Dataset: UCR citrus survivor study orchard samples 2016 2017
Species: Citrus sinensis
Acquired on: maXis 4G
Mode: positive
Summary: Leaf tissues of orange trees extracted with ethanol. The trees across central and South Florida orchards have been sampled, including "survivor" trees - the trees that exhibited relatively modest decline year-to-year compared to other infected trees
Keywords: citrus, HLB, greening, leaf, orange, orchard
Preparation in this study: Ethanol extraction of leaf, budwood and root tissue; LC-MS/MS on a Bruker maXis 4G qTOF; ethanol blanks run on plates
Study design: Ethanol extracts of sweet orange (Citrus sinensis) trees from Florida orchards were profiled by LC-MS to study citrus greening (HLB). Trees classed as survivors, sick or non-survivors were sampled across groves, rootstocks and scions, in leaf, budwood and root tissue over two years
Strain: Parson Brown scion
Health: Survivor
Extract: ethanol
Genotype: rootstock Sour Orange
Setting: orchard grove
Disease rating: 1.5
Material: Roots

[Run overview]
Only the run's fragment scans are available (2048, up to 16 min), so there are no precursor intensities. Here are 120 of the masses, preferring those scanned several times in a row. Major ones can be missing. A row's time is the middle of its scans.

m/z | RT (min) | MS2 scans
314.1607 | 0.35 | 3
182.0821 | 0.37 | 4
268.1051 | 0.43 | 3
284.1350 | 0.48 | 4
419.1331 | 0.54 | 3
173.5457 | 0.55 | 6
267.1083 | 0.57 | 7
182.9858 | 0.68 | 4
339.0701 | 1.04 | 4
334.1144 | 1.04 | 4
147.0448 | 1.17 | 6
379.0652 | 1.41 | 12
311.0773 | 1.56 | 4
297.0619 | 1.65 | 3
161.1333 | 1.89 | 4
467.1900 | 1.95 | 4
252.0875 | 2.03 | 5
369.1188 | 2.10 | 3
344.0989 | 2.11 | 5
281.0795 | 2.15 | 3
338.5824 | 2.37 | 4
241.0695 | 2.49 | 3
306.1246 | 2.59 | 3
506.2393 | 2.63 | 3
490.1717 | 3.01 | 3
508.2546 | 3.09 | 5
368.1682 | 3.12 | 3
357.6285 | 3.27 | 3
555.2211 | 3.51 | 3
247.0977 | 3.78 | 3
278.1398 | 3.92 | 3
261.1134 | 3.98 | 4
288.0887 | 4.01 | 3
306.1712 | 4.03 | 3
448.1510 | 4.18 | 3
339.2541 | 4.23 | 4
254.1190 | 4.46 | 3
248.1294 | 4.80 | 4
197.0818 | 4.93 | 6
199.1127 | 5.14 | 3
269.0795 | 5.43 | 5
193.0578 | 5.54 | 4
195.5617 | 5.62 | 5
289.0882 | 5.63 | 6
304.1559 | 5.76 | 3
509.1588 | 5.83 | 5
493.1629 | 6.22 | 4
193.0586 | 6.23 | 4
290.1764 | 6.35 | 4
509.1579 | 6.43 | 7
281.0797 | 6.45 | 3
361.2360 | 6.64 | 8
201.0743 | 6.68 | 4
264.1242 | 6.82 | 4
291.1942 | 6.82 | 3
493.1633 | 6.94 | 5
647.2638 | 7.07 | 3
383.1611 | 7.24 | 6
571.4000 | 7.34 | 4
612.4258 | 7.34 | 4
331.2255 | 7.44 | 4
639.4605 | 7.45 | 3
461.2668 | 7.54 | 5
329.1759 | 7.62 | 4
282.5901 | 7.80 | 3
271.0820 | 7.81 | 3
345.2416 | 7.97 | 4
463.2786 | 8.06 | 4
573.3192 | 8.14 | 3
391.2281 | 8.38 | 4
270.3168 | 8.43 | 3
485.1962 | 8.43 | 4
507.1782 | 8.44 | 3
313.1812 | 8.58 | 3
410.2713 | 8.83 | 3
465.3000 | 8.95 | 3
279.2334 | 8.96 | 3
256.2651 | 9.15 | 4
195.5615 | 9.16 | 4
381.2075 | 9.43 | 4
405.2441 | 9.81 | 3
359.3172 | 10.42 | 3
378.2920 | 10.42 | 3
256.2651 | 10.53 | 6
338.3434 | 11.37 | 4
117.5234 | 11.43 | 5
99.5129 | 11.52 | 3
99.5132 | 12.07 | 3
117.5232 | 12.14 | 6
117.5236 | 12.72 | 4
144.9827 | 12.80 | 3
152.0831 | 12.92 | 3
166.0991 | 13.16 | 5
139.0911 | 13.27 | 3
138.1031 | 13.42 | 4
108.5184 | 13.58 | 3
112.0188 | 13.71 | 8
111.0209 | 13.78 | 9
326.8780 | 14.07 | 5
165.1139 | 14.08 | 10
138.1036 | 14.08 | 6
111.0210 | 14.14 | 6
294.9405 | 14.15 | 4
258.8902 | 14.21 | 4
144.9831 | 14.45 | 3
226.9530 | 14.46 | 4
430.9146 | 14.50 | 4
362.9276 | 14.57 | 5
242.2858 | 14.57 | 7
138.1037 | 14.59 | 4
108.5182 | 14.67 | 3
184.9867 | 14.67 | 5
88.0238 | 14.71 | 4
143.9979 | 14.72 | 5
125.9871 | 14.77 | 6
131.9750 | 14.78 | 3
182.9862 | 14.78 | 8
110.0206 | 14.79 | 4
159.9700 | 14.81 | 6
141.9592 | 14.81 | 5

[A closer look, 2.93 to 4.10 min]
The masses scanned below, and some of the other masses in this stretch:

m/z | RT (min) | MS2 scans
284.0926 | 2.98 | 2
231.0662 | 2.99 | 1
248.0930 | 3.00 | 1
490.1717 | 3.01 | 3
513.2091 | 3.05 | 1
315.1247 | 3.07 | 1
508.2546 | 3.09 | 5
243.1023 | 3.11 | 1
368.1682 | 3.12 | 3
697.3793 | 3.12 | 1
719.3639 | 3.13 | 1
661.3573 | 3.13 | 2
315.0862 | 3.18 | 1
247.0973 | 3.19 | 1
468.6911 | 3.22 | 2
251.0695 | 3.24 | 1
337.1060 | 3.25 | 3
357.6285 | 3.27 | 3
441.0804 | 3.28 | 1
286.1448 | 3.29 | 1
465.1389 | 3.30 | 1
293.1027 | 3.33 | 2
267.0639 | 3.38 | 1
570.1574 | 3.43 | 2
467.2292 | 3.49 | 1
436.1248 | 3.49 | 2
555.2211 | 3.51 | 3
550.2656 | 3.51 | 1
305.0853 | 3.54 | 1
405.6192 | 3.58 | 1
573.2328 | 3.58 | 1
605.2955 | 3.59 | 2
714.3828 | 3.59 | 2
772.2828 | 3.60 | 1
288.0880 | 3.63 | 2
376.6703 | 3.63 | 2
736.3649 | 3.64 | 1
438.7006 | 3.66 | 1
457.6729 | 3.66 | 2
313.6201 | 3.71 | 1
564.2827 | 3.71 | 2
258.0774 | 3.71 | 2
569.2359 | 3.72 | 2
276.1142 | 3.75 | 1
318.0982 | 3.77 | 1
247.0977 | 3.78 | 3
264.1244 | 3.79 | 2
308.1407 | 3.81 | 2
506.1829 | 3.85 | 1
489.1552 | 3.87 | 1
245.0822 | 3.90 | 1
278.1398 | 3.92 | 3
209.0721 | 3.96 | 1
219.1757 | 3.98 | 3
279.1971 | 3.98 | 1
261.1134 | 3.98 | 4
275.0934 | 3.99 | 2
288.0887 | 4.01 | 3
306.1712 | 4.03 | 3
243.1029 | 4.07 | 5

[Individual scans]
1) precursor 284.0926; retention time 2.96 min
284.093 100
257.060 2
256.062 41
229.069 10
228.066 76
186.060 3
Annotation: Ion formula probably C16H14NO4+. A better scan would help confirm this.
Peak assignments:
  284.093 precursor
  256.062 C14H10NO4+ (C2H4 lost)
  228.066 C13H10NO3+ (C3H4O lost)

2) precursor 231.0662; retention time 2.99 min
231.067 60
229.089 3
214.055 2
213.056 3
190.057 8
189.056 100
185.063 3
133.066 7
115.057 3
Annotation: Composition C13H11O4+; not identified further. A better scan would help confirm this.
Peak assignments:
  231.067 precursor
  189.056 C11H9O3+ (C2H2O lost)
  133.066 C9H9O+ (C4H2O3 lost)

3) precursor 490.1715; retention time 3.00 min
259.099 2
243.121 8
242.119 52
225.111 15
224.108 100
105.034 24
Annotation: Ion formula probably C24H28NO10+.
Peak assignments:
  242.119 C15H16NO2+
  224.108 C15H14NO+
  105.034 C7H5O+

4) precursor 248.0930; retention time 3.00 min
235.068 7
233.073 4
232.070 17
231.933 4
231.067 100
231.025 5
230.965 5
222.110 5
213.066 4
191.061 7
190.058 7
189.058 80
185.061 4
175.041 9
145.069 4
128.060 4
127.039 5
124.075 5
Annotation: Ion formula probably C13H14NO4+. Another ion of the same compound would help confirm this.
Peak assignments:
  231.067 C13H11O4+ (NH3 lost)
  175.041 C10H7O3+ (C3H7NO lost)
  127.039 C6H7O3+

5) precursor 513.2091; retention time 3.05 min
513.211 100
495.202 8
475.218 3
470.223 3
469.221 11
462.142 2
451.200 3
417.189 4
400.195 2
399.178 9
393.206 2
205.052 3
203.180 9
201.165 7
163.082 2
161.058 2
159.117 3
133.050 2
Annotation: Ion formula probably C26H34NaO9+.
Peak assignments:
  513.211 precursor
  495.202 C26H32NaO8+ (H2O lost)
  469.221 C25H34NaO7+ (CO2 lost)
  417.189 C21H30NaO7+ (C5H4O2 lost)
  399.178 C21H28NaO6+
  205.052 C11H9O4+
  201.165 C15H21+
  161.058 C8H10NaO2+
  159.117 C12H15+
  133.050 C5H9O4+

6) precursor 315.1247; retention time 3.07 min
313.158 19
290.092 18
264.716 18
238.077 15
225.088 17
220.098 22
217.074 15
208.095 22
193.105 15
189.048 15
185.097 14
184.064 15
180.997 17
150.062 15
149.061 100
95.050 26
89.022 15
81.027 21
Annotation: Composition C18H19O5+; not identified further. A better scan would help confirm this. Much of the strong signal is not assigned to this ion.

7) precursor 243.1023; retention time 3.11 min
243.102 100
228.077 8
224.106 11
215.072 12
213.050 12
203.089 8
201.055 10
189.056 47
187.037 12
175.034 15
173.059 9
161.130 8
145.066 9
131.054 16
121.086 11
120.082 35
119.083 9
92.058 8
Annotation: Mass differences fit C2H4 to 215.072. Small ions: 120.082 C8H10N+. Commonly read as 120.082 (phenylalanine immonium), though other structures fit. Formula: undetermined. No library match.

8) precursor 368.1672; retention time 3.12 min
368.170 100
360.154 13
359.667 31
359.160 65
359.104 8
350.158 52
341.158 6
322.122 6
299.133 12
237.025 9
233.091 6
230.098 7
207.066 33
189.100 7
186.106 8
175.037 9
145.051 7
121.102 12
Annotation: Mass differences fit H2O to 350.158. Small ions: 121.102 C9H13+. Formula: undetermined. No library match.

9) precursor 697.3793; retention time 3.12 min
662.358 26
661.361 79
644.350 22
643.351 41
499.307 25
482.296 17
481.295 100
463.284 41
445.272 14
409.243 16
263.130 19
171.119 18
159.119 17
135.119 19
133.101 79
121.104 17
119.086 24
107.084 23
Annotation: Likely formula C36H56O13 ([M+H]+, ion C36H57O13+).
Peak assignments:
  661.361 C36H53O11+ (2 H2O lost)
  643.351 C36H51O10+ (3 H2O lost)
  499.307 C30H43O6+
  409.243 C19H37O9+
  263.130 C15H19O4+
  171.119 C13H15+
  159.119 C12H15+
  133.101 C10H13+
  119.086 C9H11+

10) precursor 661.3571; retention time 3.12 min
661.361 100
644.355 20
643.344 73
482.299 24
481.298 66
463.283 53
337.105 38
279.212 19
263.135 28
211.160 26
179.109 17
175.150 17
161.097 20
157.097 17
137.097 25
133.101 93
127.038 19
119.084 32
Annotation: Ion formula probably C36H53O11+.
Peak assignments:
  661.361 precursor
  481.298 C30H41O5+
  463.283 C30H39O4+
  279.212 C21H27+
  179.109 C11H15O2+
  175.150 C13H19+
  161.097 C11H13O+
  137.097 C9H13O+
  133.101 C10H13+
  127.038 C6H7O3+

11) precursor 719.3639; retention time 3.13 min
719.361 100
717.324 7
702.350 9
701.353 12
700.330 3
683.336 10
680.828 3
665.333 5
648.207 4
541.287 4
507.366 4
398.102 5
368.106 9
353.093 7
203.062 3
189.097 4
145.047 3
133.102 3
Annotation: Comes out with scan 9, and together they fit one molecule, C36H56O13, as [M+H]+ there and [M+Na]+ here. That would make the ion C36H56NaO13+.
Peak assignments:
  719.361 precursor
  701.353 C36H54NaO12+ (H2O lost)
  145.047 C4H10NaO4+
  133.102 C10H13+

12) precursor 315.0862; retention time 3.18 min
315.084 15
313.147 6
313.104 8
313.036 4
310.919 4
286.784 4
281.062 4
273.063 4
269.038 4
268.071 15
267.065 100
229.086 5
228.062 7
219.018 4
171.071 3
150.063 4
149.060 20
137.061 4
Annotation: Ion formula probably C17H15O6+.
Peak assignments:
  267.065 C16H11O4+ (CH4O2 lost)
  229.086 C14H13O3+ (C3H2O3 lost)
  149.060 C9H9O2+

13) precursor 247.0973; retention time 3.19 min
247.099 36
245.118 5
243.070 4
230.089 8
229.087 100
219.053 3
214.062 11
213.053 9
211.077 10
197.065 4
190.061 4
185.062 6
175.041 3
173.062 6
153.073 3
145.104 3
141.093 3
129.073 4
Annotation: Composition C14H15O4+; not identified further. A better scan would help confirm this.
Peak assignments:
  247.099 precursor
  229.087 C14H13O3+ (H2O lost)
  211.077 C14H11O2+ (2 H2O lost)
  173.062 C11H9O2+ (C3H6O2 lost)
Candidates for C14H14O4 [M+H]+, with the chance of each:
  Marmesin, CC(C)(O)C1Cc2cc3ccc(=O)oc3cc2O1 20%
  CC1(C)Oc2ccc3ccc(=O)oc3c2CC1O 14%
  Aegelinol, CC1(C)Oc2cc3oc(=O)ccc3cc2CC1O 13%
  something else 53%

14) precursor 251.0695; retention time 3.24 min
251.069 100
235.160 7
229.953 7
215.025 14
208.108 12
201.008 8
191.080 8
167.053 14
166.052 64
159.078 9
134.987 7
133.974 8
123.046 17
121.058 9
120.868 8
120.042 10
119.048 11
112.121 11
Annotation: Ion formula probably C14H12NaO3+. Another ion of the same compound would help confirm this. Much of the strong signal is not assigned to this ion.

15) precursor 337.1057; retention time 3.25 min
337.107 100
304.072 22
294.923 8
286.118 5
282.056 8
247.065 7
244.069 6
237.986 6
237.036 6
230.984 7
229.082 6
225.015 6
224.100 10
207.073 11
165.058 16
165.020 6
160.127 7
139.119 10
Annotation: Ion formula probably C20H17O5+. A better scan would help confirm this.

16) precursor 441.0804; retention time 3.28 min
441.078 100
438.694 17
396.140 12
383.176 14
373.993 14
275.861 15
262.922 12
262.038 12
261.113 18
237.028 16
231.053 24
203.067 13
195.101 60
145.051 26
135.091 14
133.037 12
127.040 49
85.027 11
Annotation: Ion formula probably C20H18NaO10+. Another ion of the same compound would help confirm this.

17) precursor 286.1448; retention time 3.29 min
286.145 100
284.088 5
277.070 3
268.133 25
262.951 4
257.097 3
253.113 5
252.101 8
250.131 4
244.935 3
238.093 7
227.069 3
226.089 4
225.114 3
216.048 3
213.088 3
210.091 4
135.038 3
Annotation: Likely formula C17H19NO3 ([M+H]+, ion C17H20NO3+).

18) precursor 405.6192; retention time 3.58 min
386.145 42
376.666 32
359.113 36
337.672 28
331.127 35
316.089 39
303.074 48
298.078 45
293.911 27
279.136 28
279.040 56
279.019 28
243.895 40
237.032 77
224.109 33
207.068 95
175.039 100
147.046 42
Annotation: Formula: undetermined. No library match.

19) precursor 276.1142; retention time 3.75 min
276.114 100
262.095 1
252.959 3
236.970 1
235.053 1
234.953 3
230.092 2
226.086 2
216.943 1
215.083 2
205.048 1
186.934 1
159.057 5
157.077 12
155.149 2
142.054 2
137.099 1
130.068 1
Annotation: Tentative formulas, best first: C14H15FN3O2+ 0.32. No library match.

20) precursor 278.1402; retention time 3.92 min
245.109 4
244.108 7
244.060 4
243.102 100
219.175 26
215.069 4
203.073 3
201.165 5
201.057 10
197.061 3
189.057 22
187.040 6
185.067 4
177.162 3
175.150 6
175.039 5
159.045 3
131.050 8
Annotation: Likely formula C15H16O4 ([M+NH4]+, ion C15H20NO4+). Class: Coumarins and derivatives.
Peak assignments:
  243.102 C15H15O3+ (H2O + NH3 lost)
  201.057 C12H9O3+
  189.057 C11H9O3+ (C4H11NO lost)
  175.150 C13H19+
  175.039 C10H7O3+
  131.050 C9H7O+

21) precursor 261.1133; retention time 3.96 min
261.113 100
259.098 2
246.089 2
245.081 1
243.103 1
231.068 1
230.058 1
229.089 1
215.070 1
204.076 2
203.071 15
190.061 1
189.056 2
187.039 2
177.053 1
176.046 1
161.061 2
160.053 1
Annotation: Comes out with scan 20, and the two masses fit one molecule, C15H16O4, as [M+NH4]+ there and [M+H]+ here. That would make the ion C15H17O4+.
Peak assignments:
  261.113 precursor
  245.081 C14H13O4+ (CH4 lost)
  243.103 C15H15O3+ (H2O lost)
  231.068 C13H11O4+ (C2H6 lost)
  229.089 C14H13O3+ (CH4O lost)
  215.070 C13H11O3+ (C2H6O lost)
  203.071 C12H11O3+ (C3H6O lost)
  189.056 C11H9O3+ (C4H8O lost)
  187.039 C11H7O3+ (C4H10O lost)
  161.061 C10H9O2+
Candidates for C15H16O4 [M+H]+, with the chance of each:
  Suberenol, COc1cc2oc(=O)ccc2cc1C=CC(C)(C)O 22%
  something else 78%

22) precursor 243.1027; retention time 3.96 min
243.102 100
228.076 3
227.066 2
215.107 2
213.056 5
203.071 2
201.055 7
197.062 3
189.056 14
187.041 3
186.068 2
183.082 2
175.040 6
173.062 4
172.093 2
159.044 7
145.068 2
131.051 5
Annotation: Composition C15H15O3+; not identified further. Class: Coumarins and derivatives.
Peak assignments:
  243.102 precursor
  215.107 C14H15O2+ (CO lost)
  213.056 C13H9O3+ (C2H6 lost)
  203.071 C12H11O3+ (C3H4 lost)
  201.055 C12H9O3+ (C3H6 lost)
  197.062 C13H9O2+ (C2H6O lost)
  189.056 C11H9O3+ (C4H6 lost)
  187.041 C11H7O3+ (C4H8 lost)
  183.082 C13H11O+ (C2H4O2 lost)
  175.040 C10H7O3+ (C5H8 lost)
  159.044 C10H7O2+ (C5H8O lost)
  131.051 C9H7O+

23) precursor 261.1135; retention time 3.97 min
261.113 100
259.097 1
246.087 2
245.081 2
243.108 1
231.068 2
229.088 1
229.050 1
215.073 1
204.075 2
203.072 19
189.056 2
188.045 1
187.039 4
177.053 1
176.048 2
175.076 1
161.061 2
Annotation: Appears at about the same time as scan 20, and together they fit one molecule, C15H16O4, as [M+NH4]+ there and [M+H]+ here. So this ion is probably C15H17O4+.
Peak assignments:
  261.113 precursor
  245.081 C14H13O4+ (CH4 lost)
  231.068 C13H11O4+ (C2H6 lost)
  229.088 C14H13O3+ (CH4O lost)
  215.073 C13H11O3+ (C2H6O lost)
  203.072 C12H11O3+ (C3H6O lost)
  189.056 C11H9O3+ (C4H8O lost)
  187.039 C11H7O3+ (C4H10O lost)
  175.076 C11H11O2+ (C4H6O2 lost)
  161.061 C10H9O2+
Candidates for C15H16O4 [M+H]+, with the chance of each:
  Suberenol, COc1cc2oc(=O)ccc2cc1C=CC(C)(C)O 22%
  something else 78%

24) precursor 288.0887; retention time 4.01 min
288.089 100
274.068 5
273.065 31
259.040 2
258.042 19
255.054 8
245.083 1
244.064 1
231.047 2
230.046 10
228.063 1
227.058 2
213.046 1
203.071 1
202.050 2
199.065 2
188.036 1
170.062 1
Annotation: Likely formula C15H13NO5 ([M+H]+, ion C15H14NO5+).
Peak assignments:
  288.089 precursor
  258.042 C13H8NO5+ (C2H6 lost)
  245.083 C14H13O4+ (HNCO lost)
  230.046 C12H8NO4+ (C3H6O lost)
  203.071 C12H11O3+ (C3H3NO2 lost)
  202.050 C11H8NO3+ (C4H6O2 lost)
Candidates for C15H13NO5 [M+H]+, with the chance of each:
  Citrusinine II, COc1c(O)cc(O)c2c(=O)c3cccc(O)c3n(C)c12 24%
  COc1c(O)cc(OC)c2c(=O)c3cccc(O)c3[nH]c12 (in silico) 5%
  something else 71%

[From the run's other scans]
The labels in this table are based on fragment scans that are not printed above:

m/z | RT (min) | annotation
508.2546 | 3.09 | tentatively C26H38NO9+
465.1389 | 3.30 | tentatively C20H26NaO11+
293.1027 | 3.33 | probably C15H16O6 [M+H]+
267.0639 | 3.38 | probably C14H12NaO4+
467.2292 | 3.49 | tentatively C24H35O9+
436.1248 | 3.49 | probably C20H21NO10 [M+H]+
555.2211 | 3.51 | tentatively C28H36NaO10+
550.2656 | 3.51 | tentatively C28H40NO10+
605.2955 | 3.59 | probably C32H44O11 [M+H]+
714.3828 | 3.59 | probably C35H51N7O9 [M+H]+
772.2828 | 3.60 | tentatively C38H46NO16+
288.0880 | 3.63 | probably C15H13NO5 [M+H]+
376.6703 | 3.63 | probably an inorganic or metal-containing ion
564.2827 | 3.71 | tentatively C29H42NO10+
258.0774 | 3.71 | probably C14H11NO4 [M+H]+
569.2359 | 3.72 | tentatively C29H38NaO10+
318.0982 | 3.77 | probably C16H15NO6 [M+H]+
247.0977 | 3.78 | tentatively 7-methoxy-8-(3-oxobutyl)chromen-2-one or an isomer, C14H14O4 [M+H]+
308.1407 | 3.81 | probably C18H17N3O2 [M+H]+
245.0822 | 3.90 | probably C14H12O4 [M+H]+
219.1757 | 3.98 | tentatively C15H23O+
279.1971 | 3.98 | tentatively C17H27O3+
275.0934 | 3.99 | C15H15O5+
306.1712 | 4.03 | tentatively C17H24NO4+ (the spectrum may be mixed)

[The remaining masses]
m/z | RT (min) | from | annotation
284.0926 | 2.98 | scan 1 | tentatively C16H14NO4+
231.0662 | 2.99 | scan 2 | probably C13H11O4+
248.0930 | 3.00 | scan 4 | tentatively C13H14NO4+
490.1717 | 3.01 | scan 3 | tentatively C24H28NO10+
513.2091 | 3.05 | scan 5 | tentatively C26H34NaO9+
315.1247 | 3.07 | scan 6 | probably C18H19O5+ (the spectrum may be mixed)
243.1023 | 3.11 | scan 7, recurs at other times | unknown (perhaps background, or a peak's tail)
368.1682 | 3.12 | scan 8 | unknown
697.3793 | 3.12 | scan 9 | probably C36H56O13 [M+H]+
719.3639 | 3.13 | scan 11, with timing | probably [M+Na]+ of the molecule that gives 697.3793 (C36H56O13)
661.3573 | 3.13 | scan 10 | tentatively C36H53O11+
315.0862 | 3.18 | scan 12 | tentatively C17H15O6+
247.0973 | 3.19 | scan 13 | probably C14H15O4+
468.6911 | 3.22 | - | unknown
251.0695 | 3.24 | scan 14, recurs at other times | tentatively C14H12NaO3+ (the spectrum may be mixed) (perhaps background, or a peak's tail)
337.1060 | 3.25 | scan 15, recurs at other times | tentatively C20H17O5+ (perhaps background, or a peak's tail)
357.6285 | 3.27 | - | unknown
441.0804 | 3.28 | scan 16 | tentatively C20H18NaO10+
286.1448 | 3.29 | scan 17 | probably C17H19NO3 [M+H]+
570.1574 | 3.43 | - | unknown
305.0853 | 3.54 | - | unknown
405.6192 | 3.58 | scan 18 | unknown
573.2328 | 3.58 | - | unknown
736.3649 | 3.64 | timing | probably [M+Na]+ of the molecule that gives 714.3828 (C35H51N7O9)
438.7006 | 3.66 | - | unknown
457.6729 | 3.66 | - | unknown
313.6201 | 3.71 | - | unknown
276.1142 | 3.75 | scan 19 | unknown
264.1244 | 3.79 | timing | probably [M+NH4]+ of the molecule that gives 247.0977 (tentatively 7-methoxy-8-(3-oxobutyl)chromen-2-one or an isomer)
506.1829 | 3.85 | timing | probably [2M+NH4]+ of the molecule that gives 245.0822 (C14H12O4)
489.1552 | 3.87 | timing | probably [2M+H]+ of the molecule that gives 245.0822 (C14H12O4)
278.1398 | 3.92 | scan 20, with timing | probably [M+NH4]+ of the molecule that gives 261.1134 (C15H16O4)
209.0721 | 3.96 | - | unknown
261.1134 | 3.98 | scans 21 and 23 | probably C15H16O4 [M+H]+
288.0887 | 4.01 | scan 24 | probably C15H13NO5 [M+H]+
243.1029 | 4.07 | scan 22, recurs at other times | C15H15O3+ (perhaps background, or a peak's tail)

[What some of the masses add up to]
- At 3.12 min, 2 masses probably come from one molecule, C36H56O13: 697.3793 [M+H]+ and 719.3639 [M+Na]+.
- At 3.59 min, 2 masses probably come from one molecule, C35H51N7O9: 714.3828 [M+H]+ and 736.3649 [M+Na]+.
- At 3.78 min, 2 masses probably come from one molecule, tentatively 7-methoxy-8-(3-oxobutyl)chromen-2-one or an isomer (C14H14O4): 247.0977 [M+H]+ and 264.1244 [M+NH4]+.
- At 3.90 min, 3 masses probably come from one molecule, C14H12O4: 245.0822 [M+H]+, 489.1552 [2M+H]+ and 506.1829 [2M+NH4]+.
- At 3.98 min, 2 masses probably come from one molecule, C15H16O4: 261.1134 [M+H]+ and 278.1398 [M+NH4]+.